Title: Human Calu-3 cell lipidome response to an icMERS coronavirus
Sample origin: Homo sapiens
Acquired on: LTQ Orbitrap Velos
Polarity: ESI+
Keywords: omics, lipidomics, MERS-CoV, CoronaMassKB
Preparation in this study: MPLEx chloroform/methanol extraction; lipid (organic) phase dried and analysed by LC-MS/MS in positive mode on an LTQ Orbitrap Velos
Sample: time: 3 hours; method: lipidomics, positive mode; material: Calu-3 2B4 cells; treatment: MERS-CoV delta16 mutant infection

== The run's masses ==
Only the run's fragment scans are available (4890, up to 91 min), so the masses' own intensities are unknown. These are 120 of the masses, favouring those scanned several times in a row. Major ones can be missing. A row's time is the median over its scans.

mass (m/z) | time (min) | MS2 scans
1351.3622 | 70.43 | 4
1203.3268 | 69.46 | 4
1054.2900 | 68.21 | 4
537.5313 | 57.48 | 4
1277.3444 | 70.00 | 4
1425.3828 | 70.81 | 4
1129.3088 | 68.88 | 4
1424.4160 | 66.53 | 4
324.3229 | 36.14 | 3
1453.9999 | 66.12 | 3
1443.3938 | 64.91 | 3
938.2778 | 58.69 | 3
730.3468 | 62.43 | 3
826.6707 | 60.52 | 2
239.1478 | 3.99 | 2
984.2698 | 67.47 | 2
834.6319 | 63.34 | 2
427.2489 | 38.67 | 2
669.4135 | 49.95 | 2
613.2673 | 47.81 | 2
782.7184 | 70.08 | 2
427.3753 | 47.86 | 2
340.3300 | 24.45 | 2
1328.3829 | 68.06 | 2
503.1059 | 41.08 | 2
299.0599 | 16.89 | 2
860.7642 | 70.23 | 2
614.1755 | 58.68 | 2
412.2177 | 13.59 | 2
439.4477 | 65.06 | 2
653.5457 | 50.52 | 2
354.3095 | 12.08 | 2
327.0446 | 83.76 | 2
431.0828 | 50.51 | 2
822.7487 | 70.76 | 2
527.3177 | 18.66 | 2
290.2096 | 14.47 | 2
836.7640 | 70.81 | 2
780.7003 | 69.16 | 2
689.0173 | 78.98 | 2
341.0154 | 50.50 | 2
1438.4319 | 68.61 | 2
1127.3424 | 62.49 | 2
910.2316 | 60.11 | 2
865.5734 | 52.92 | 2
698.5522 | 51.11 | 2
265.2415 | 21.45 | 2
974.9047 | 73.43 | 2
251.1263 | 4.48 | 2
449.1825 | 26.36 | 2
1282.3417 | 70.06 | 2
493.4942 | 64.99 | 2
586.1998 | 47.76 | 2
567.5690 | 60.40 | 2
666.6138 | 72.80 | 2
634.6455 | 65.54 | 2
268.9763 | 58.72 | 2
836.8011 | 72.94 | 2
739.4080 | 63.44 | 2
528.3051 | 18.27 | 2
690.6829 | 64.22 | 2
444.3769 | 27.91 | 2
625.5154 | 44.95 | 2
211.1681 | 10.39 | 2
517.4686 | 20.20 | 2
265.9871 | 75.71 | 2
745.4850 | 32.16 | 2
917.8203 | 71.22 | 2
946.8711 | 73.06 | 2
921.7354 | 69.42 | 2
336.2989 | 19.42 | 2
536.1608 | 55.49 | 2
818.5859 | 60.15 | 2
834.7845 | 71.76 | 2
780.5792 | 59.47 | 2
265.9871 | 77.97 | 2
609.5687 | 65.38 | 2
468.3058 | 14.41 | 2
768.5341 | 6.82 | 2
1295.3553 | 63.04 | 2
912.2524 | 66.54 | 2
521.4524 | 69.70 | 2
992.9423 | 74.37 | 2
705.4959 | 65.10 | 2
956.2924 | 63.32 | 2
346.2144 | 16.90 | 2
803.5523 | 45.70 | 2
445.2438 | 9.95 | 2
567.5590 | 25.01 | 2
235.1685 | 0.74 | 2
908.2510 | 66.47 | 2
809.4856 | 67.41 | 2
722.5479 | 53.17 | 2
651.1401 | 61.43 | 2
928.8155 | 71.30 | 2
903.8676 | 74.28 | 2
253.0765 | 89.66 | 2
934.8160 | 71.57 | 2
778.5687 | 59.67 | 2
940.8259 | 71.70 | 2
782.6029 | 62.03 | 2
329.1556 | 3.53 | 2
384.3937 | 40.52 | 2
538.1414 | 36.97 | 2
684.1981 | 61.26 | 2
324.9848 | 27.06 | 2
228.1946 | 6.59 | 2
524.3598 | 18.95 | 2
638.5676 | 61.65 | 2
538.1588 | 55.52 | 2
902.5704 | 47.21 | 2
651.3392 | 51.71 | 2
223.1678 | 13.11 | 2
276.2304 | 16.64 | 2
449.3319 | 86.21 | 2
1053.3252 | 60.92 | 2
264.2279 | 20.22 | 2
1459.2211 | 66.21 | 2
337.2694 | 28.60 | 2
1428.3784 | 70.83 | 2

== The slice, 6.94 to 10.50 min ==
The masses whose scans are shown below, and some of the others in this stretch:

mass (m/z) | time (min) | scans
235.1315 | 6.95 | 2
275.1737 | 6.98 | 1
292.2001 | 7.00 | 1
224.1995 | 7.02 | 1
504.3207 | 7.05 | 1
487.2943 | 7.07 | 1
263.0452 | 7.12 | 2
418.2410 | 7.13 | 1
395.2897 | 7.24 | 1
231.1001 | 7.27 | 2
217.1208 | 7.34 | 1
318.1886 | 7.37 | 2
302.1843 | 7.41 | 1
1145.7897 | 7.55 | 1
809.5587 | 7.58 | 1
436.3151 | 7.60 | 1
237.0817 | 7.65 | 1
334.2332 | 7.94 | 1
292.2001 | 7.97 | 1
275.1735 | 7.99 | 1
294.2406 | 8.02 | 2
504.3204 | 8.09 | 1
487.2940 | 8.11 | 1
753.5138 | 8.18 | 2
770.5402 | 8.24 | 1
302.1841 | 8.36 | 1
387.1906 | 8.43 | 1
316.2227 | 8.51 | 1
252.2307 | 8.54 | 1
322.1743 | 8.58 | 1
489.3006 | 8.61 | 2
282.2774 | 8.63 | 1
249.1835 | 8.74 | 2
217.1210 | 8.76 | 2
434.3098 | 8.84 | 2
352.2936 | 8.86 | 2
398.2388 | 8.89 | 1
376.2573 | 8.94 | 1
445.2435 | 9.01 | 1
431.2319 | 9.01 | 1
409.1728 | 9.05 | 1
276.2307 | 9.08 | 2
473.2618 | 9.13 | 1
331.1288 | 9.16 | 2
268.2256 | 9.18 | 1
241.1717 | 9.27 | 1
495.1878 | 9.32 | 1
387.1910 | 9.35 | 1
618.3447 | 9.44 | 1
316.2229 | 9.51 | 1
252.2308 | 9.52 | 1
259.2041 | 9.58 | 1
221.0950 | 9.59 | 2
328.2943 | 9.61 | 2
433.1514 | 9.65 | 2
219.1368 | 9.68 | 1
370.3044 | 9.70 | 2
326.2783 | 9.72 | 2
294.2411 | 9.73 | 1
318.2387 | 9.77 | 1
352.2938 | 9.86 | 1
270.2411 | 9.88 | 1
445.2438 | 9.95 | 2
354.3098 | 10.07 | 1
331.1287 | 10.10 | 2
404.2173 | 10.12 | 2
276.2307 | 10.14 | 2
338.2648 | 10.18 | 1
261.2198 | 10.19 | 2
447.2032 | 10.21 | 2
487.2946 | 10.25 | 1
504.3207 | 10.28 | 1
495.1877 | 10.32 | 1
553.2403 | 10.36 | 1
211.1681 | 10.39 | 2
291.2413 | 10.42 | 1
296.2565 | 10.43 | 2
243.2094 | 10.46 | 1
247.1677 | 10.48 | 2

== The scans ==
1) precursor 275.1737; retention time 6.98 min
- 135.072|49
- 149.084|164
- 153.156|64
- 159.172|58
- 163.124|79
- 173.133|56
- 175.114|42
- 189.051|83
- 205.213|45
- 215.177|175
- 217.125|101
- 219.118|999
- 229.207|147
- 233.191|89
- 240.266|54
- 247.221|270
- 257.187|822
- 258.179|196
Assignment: Tentative composition C16H23N2O2+. Much of the strong signal is not assigned to this ion.

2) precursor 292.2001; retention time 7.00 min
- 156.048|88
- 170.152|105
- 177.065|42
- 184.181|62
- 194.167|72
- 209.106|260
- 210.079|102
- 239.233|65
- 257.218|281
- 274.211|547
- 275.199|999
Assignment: Tentative composition C16H26N3O2+. A better scan would help confirm this. Much of the strong signal is not assigned to this ion.

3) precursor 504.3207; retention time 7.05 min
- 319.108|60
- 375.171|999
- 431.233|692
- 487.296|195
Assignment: Tentative composition C29H47NO4P+. Confidence 0.59.
Peak assignments:
  487.296 C29H44O4P+ loss of NH3
  431.233 C25H36O4P+ loss of C4H11N
  375.171 C21H28O4P+
  319.108 C17H20O4P+
Chance of each structure for C29H43O4P [M+NH4]+:
  47% CC(C)(C)c1cc2c(c(C(C)(C)C)c1)OP(=O)(O)Oc1c(cc(C(C)(C)C)cc1C(C)(C)C)C2
  53% other

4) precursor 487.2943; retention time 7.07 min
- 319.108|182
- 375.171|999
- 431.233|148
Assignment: [M+H]+ of C29H43O4P; best candidate, uncertain: CC(C)(C)c1cc2c(c(C(C)(C)C)c1)OP(=O)(O)Oc1c(cc(C(C)(C)C)cc1C(C)(C)C)C2. Confidence 0.53. Class: Organic phosphoric acids and derivatives.
Peak assignments:
  431.233 C25H36O4P+ loss of C4H8
  375.171 C21H28O4P+
  319.108 C17H20O4P+
Chance of each structure for C29H43O4P [M+H]+:
  53% CC(C)(C)c1cc2c(c(C(C)(C)C)c1)OP(=O)(O)Oc1c(cc(C(C)(C)C)cc1C(C)(C)C)C2
  4% CC(C)(C)c1ccc2c(C(C)(C)C)c1Cc1c(C(C)(C)C)ccc(c1C(C)(C)C)OP(=O)(O)O2
  4% COP1(=O)Oc2c(cc(C(C)(C)C)cc2C(C)(C)C)-c2cc(C(C)(C)C)cc(C(C)(C)C)c2O1
  4% CC(C)(C)c1cc2c(c(C(C)(C)C)c1)Cc1c(cc(C(C)(C)C)cc1C(C)(C)C)OP(=O)(O)O2
  35% other

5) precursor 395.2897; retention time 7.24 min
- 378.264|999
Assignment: Tentative composition C23H35N6+. A better scan would help confirm this. Confidence 0.75.
Peak assignments:
  378.264 C23H32N5+ loss of NH3

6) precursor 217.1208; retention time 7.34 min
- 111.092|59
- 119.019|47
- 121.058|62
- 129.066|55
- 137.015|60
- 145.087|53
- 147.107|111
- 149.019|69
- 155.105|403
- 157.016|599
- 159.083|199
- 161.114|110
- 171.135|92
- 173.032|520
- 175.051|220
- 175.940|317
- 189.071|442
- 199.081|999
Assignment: Tentative composition C14H17O2+. A better scan would help confirm this. Much of the strong signal is not assigned to this ion.

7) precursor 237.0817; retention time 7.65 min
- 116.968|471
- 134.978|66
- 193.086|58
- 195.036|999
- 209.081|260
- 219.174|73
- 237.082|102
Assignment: Reads as inorganic or metal-containing ion. Confidence 0.72.

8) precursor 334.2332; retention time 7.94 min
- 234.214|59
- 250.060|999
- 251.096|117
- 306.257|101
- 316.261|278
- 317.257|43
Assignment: The ion is C18H33NNaO3+. This ion alone may not settle the call.

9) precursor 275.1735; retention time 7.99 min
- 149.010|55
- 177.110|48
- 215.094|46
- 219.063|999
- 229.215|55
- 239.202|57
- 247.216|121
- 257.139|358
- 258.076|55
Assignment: Tentative composition C16H23N2O2+. This ion alone may not settle the call. Much of the strong signal is not assigned to this ion.

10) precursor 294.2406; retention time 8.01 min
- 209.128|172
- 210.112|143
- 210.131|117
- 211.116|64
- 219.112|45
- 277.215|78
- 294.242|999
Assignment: Tentative composition C18H32NO2+. A better scan would help confirm this.

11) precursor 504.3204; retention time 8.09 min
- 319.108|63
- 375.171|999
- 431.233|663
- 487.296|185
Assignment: Tentative composition C29H47NO4P+. Confidence 0.59.
Peak assignments:
  487.296 C29H44O4P+ loss of NH3
  431.233 C25H36O4P+ loss of C4H11N
  375.171 C21H28O4P+
  319.108 C17H20O4P+
Chance of each structure for C29H43O4P [M+NH4]+:
  47% CC(C)(C)c1cc2c(c(C(C)(C)C)c1)OP(=O)(O)Oc1c(cc(C(C)(C)C)cc1C(C)(C)C)C2
  53% other

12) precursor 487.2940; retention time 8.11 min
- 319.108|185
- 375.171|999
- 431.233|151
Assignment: [M+H]+ of C29H43O4P; best candidate, uncertain: CC(C)(C)c1cc2c(c(C(C)(C)C)c1)OP(=O)(O)Oc1c(cc(C(C)(C)C)cc1C(C)(C)C)C2. Confidence 0.54.
Peak assignments:
  431.233 C25H36O4P+ loss of C4H8
  375.171 C21H28O4P+
  319.108 C17H20O4P+
Chance of each structure for C29H43O4P [M+H]+:
  54% CC(C)(C)c1cc2c(c(C(C)(C)C)c1)OP(=O)(O)Oc1c(cc(C(C)(C)C)cc1C(C)(C)C)C2
  4% CC(C)(C)c1ccc2c(C(C)(C)C)c1Cc1c(C(C)(C)C)ccc(c1C(C)(C)C)OP(=O)(O)O2
  4% COP1(=O)Oc2c(cc(C(C)(C)C)cc2C(C)(C)C)-c2cc(C(C)(C)C)cc(C(C)(C)C)c2O1
  4% CC(C)(C)c1cc2c(c(C(C)(C)C)c1)Cc1c(cc(C(C)(C)C)cc1C(C)(C)C)OP(=O)(O)O2
  34% other

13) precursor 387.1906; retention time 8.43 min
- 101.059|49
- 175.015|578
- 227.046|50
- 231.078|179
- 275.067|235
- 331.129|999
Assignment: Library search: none. Tentative formulas, best first: C19H32O6P+ 0.53. The first would be C19H31O6P as [M+H]+. If C19H32O6P+: fragments: 331.129 C15H24O6P+, 275.067 C11H16O6P+, 231.078 C10H16O4P+, 227.046 C10H12O4P+, 175.015 C6H8O4P+, 101.059 C5H9O2+. Precursor loses C4H8 to 331.129.

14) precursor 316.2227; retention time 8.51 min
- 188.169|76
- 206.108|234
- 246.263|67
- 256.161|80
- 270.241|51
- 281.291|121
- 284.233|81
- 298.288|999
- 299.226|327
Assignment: Tentative composition C18H31NNaO2+. This ion alone may not settle the call. Much of the strong signal is not assigned to this ion.

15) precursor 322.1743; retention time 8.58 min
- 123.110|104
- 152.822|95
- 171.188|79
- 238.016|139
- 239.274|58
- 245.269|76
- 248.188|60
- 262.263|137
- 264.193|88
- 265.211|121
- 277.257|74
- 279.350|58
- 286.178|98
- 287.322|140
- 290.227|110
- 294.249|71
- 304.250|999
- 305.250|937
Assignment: Tentative composition C16H24N3O4+. A better scan would help confirm this. Much of the strong signal is not assigned to this ion.

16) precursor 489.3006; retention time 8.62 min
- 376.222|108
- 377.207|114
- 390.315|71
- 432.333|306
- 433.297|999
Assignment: Tentative composition C29H44O4P+. What was isolated is the M+2 isotope of that ion.

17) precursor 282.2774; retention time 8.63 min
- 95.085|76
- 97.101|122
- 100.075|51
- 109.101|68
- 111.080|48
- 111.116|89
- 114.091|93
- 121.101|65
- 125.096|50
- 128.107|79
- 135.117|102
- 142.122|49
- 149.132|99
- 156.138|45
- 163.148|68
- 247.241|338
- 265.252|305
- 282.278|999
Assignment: Tentatively the lipid FA 18:1 amide (C18H35NO, [M+H]+). Confidence 0.61.
Peak assignments:
  282.278 C18H36NO+ precursor
  265.252 C18H33O+ loss of NH3
  247.241 C18H31+ loss of H2O + NH3
  156.138 C9H18NO+
  149.132 C11H17+
  142.122 C8H16NO+
  135.117 C10H15+
  128.107 C7H14NO+
  125.096 C8H13O+
  121.101 C9H13+
  114.091 C6H12NO+
  111.116 C8H15+
  111.080 C7H11O+
  109.101 C8H13+
  100.075 C5H10NO+
  97.101 C7H13+
  95.085 C7H11+

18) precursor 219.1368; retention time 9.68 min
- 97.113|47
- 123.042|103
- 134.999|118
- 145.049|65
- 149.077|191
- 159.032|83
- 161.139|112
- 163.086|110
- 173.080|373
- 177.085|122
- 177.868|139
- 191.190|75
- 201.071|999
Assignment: The ion is C14H19O2+. A better scan would help confirm this. Much of the strong signal is not assigned to this ion.

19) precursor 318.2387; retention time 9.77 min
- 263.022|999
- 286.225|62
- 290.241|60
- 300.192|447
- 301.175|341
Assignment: The ion is C18H33NNaO2+. This ion alone may not settle the call. Much of the strong signal is not assigned to this ion.

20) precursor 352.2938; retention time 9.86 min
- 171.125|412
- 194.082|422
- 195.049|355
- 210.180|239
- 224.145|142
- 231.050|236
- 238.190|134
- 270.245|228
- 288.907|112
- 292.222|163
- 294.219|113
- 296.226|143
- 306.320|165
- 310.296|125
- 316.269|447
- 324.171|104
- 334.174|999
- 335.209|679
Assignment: Tentative composition C20H38N3O2+. A better scan would help confirm this. Much of the strong signal is not assigned to this ion.

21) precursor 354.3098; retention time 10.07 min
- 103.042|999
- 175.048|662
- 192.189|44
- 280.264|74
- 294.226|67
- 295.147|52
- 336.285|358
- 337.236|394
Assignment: Reads as siloxane background ion. A better scan would help confirm this. Confidence 0.93.

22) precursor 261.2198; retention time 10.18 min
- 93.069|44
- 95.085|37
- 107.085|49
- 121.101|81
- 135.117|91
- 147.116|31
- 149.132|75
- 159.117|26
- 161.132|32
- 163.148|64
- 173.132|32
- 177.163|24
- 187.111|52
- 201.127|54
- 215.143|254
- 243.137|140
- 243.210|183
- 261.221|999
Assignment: The ion is C18H29O+. Confidence 0.96.
Peak assignments:
  261.221 C18H29O+ precursor
  243.210 C18H27+ loss of H2O
  177.163 C13H21+ loss of C5H8O
  173.132 C13H17+ loss of C5H12O
  163.148 C12H19+ loss of C6H10O
  161.132 C12H17+
  159.117 C12H15+
  149.132 C11H17+
  147.116 C11H15+
  135.117 C10H15+
  121.101 C9H13+
  107.085 C8H11+
  95.085 C7H11+
  93.069 C7H9+

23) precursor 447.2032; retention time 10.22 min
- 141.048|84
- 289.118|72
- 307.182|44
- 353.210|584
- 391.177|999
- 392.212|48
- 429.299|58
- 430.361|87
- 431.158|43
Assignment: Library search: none. Tentative formulas, best first: C22H31N4O4S+ 0.28.

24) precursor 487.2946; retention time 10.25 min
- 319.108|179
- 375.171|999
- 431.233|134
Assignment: [M+H]+ of C29H43O4P; best candidate, uncertain: CC(C)(C)c1cc2c(c(C(C)(C)C)c1)OP(=O)(O)Oc1c(cc(C(C)(C)C)cc1C(C)(C)C)C2. Confidence 0.54.
Peak assignments:
  431.233 C25H36O4P+ loss of C4H8
  375.171 C21H28O4P+
  319.108 C17H20O4P+
Chance of each structure for C29H43O4P [M+H]+:
  54% CC(C)(C)c1cc2c(c(C(C)(C)C)c1)OP(=O)(O)Oc1c(cc(C(C)(C)C)cc1C(C)(C)C)C2
  4% CC(C)(C)c1ccc2c(C(C)(C)C)c1Cc1c(C(C)(C)C)ccc(c1C(C)(C)C)OP(=O)(O)O2
  4% COP1(=O)Oc2c(cc(C(C)(C)C)cc2C(C)(C)C)-c2cc(C(C)(C)C)cc(C(C)(C)C)c2O1
  4% CC(C)(C)c1cc2c(c(C(C)(C)C)c1)Cc1c(cc(C(C)(C)C)cc1C(C)(C)C)OP(=O)(O)O2
  34% other

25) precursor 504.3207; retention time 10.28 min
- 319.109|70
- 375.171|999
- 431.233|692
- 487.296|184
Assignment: Tentative composition C29H47NO4P+. Confidence 0.59.
Peak assignments:
  487.296 C29H44O4P+ loss of NH3
  431.233 C25H36O4P+ loss of C4H11N
  375.171 C21H28O4P+
  319.109 C17H20O4P+
Chance of each structure for C29H43O4P [M+NH4]+:
  47% CC(C)(C)c1cc2c(c(C(C)(C)C)c1)OP(=O)(O)Oc1c(cc(C(C)(C)C)cc1C(C)(C)C)C2
  53% other

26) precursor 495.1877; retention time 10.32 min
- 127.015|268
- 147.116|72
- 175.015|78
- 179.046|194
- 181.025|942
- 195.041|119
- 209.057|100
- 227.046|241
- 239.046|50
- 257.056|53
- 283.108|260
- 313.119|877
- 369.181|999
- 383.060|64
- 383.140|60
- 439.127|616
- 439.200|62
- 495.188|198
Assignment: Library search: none. Tentative formulas, best first: C21H37O9P2+ 0.56. The first would be C21H36O9P2 as [M+H]+. If C21H37O9P2+: peaks explained: 439.200 C19H37O7P2+, 439.127 C17H29O9P2+, 369.181 C19H30O5P+, 313.119 C15H22O5P+, 283.108 C14H20O4P+, 257.056 C11H14O5P+, 239.046 C11H12O4P+, 227.046 C10H12O4P+, 209.057 C7H14O5P+, 195.041 C6H12O5P+, 181.025 C5H10O5P+, 179.046 C6H12O4P+, 175.015 C6H8O4P+, 147.116 C11H15+, 127.015 C2H8O4P+. Precursor loses C4H8 to 439.127.

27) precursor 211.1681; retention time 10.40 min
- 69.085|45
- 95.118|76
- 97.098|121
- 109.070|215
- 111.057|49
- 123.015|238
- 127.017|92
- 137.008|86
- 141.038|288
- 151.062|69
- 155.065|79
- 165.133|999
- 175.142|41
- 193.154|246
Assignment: The ion is C13H23O2+. A better scan would help confirm this. Much of the strong signal is not assigned to this ion.

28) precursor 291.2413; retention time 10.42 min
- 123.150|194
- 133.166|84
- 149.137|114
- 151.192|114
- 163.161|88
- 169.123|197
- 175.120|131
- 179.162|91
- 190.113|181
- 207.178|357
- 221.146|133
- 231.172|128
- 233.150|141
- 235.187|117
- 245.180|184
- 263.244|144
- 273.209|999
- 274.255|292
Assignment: Tentative composition C18H31N2O+. A better scan would help confirm this.

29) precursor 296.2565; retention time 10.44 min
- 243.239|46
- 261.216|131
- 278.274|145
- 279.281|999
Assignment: The ion is C18H34NO2+. A better scan would help confirm this. Much of the strong signal is not assigned to this ion.

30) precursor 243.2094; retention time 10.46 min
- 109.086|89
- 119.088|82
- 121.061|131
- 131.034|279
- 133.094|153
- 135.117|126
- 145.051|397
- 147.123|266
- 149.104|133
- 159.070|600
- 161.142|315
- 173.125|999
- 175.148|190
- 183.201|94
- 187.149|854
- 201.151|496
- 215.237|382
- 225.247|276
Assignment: The ion is C18H27+. A better scan would help confirm this. Much of the strong signal is not assigned to this ion.

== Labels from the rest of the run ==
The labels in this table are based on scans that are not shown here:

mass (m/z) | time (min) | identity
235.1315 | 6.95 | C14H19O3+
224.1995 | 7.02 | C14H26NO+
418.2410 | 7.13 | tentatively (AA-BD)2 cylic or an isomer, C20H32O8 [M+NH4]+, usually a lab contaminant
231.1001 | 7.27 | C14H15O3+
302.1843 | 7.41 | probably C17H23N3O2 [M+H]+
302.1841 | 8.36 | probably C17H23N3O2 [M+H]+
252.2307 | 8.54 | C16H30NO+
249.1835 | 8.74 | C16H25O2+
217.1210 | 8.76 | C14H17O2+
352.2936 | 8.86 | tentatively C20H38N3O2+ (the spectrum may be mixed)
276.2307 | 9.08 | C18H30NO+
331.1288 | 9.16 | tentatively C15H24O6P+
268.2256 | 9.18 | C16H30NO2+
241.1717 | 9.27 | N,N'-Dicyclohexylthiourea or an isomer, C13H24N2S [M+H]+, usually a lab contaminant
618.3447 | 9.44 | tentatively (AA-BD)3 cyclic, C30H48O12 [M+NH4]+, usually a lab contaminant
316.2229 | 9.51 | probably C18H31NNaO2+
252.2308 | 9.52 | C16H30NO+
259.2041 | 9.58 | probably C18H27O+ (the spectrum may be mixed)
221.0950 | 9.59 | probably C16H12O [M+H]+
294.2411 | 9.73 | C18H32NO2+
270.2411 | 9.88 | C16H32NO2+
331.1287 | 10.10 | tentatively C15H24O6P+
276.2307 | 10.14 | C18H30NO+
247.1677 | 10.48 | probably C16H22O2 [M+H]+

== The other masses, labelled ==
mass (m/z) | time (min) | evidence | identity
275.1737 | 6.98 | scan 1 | tentatively C16H23N2O2+ (the spectrum may be mixed)
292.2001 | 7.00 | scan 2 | tentatively C16H26N3O2+ (the spectrum may be mixed)
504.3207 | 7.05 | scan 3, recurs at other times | tentatively C29H47NO4P+ (perhaps background, or a peak's tail)
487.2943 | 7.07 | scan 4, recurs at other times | tentatively CC(C)(C)c1cc2c(c(C(C)(C)C)c1)OP(=O)(O)Oc1c(cc(C(C)(C)C)cc1C(C)(C)C)C2, C29H43O4P [M+H]+, usually a lab contaminant (perhaps background, or a peak's tail)
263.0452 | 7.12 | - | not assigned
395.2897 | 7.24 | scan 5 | tentatively C23H35N6+
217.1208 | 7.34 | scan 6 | tentatively C14H17O2+ (the spectrum may be mixed)
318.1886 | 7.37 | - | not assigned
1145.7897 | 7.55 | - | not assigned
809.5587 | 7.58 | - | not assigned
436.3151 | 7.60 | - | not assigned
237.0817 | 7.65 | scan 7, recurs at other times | probably an inorganic or metal-containing ion (perhaps background, or a peak's tail)
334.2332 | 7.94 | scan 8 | probably C18H33NNaO3+
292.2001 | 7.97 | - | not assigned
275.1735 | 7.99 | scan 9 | tentatively C16H23N2O2+ (the spectrum may be mixed)
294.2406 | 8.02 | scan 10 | tentatively C18H32NO2+
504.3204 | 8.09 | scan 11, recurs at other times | tentatively C29H47NO4P+ (perhaps background, or a peak's tail)
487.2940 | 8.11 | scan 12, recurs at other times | tentatively CC(C)(C)c1cc2c(c(C(C)(C)C)c1)OP(=O)(O)Oc1c(cc(C(C)(C)C)cc1C(C)(C)C)C2, C29H43O4P [M+H]+, usually a lab contaminant (perhaps background, or a peak's tail)
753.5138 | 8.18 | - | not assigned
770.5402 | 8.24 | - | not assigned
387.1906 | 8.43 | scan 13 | not assigned
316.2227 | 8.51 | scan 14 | tentatively C18H31NNaO2+ (the spectrum may be mixed)
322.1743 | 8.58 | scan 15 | tentatively C16H24N3O4+ (the spectrum may be mixed)
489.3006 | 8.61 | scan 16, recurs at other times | perhaps an isotope peak of C29H44O4P+ (perhaps background, or a peak's tail)
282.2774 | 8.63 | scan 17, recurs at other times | tentatively FA 18:1 amide, C18H35NO [M+H]+, usually a lab contaminant (perhaps background, or a peak's tail)
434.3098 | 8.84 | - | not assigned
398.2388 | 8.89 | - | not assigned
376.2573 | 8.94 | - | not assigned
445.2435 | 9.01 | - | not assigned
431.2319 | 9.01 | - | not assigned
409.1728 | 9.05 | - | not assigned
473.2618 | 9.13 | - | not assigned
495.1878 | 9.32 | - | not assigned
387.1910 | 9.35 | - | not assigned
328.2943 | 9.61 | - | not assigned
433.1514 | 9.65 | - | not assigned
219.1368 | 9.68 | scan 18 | probably C14H19O2+ (the spectrum may be mixed)
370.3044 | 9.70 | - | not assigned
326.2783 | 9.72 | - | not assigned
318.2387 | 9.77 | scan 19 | probably C18H33NNaO2+ (the spectrum may be mixed)
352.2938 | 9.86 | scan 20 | tentatively C20H38N3O2+ (the spectrum may be mixed)
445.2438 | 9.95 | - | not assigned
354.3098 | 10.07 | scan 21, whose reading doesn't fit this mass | not assigned
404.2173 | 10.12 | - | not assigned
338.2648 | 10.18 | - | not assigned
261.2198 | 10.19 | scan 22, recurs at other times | C18H29O+ (perhaps background, or a peak's tail)
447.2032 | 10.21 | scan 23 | not assigned
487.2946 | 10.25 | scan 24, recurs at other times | tentatively CC(C)(C)c1cc2c(c(C(C)(C)C)c1)OP(=O)(O)Oc1c(cc(C(C)(C)C)cc1C(C)(C)C)C2, C29H43O4P [M+H]+, usually a lab contaminant (perhaps background, or a peak's tail)
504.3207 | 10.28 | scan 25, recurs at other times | tentatively C29H47NO4P+ (perhaps background, or a peak's tail)
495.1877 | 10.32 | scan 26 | not assigned
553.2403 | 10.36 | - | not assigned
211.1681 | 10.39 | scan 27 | probably C13H23O2+ (the spectrum may be mixed)
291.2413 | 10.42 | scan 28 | tentatively C18H31N2O+
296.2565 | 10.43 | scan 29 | probably C18H34NO2+ (the spectrum may be mixed)
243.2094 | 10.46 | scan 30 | probably C18H27+ (the spectrum may be mixed)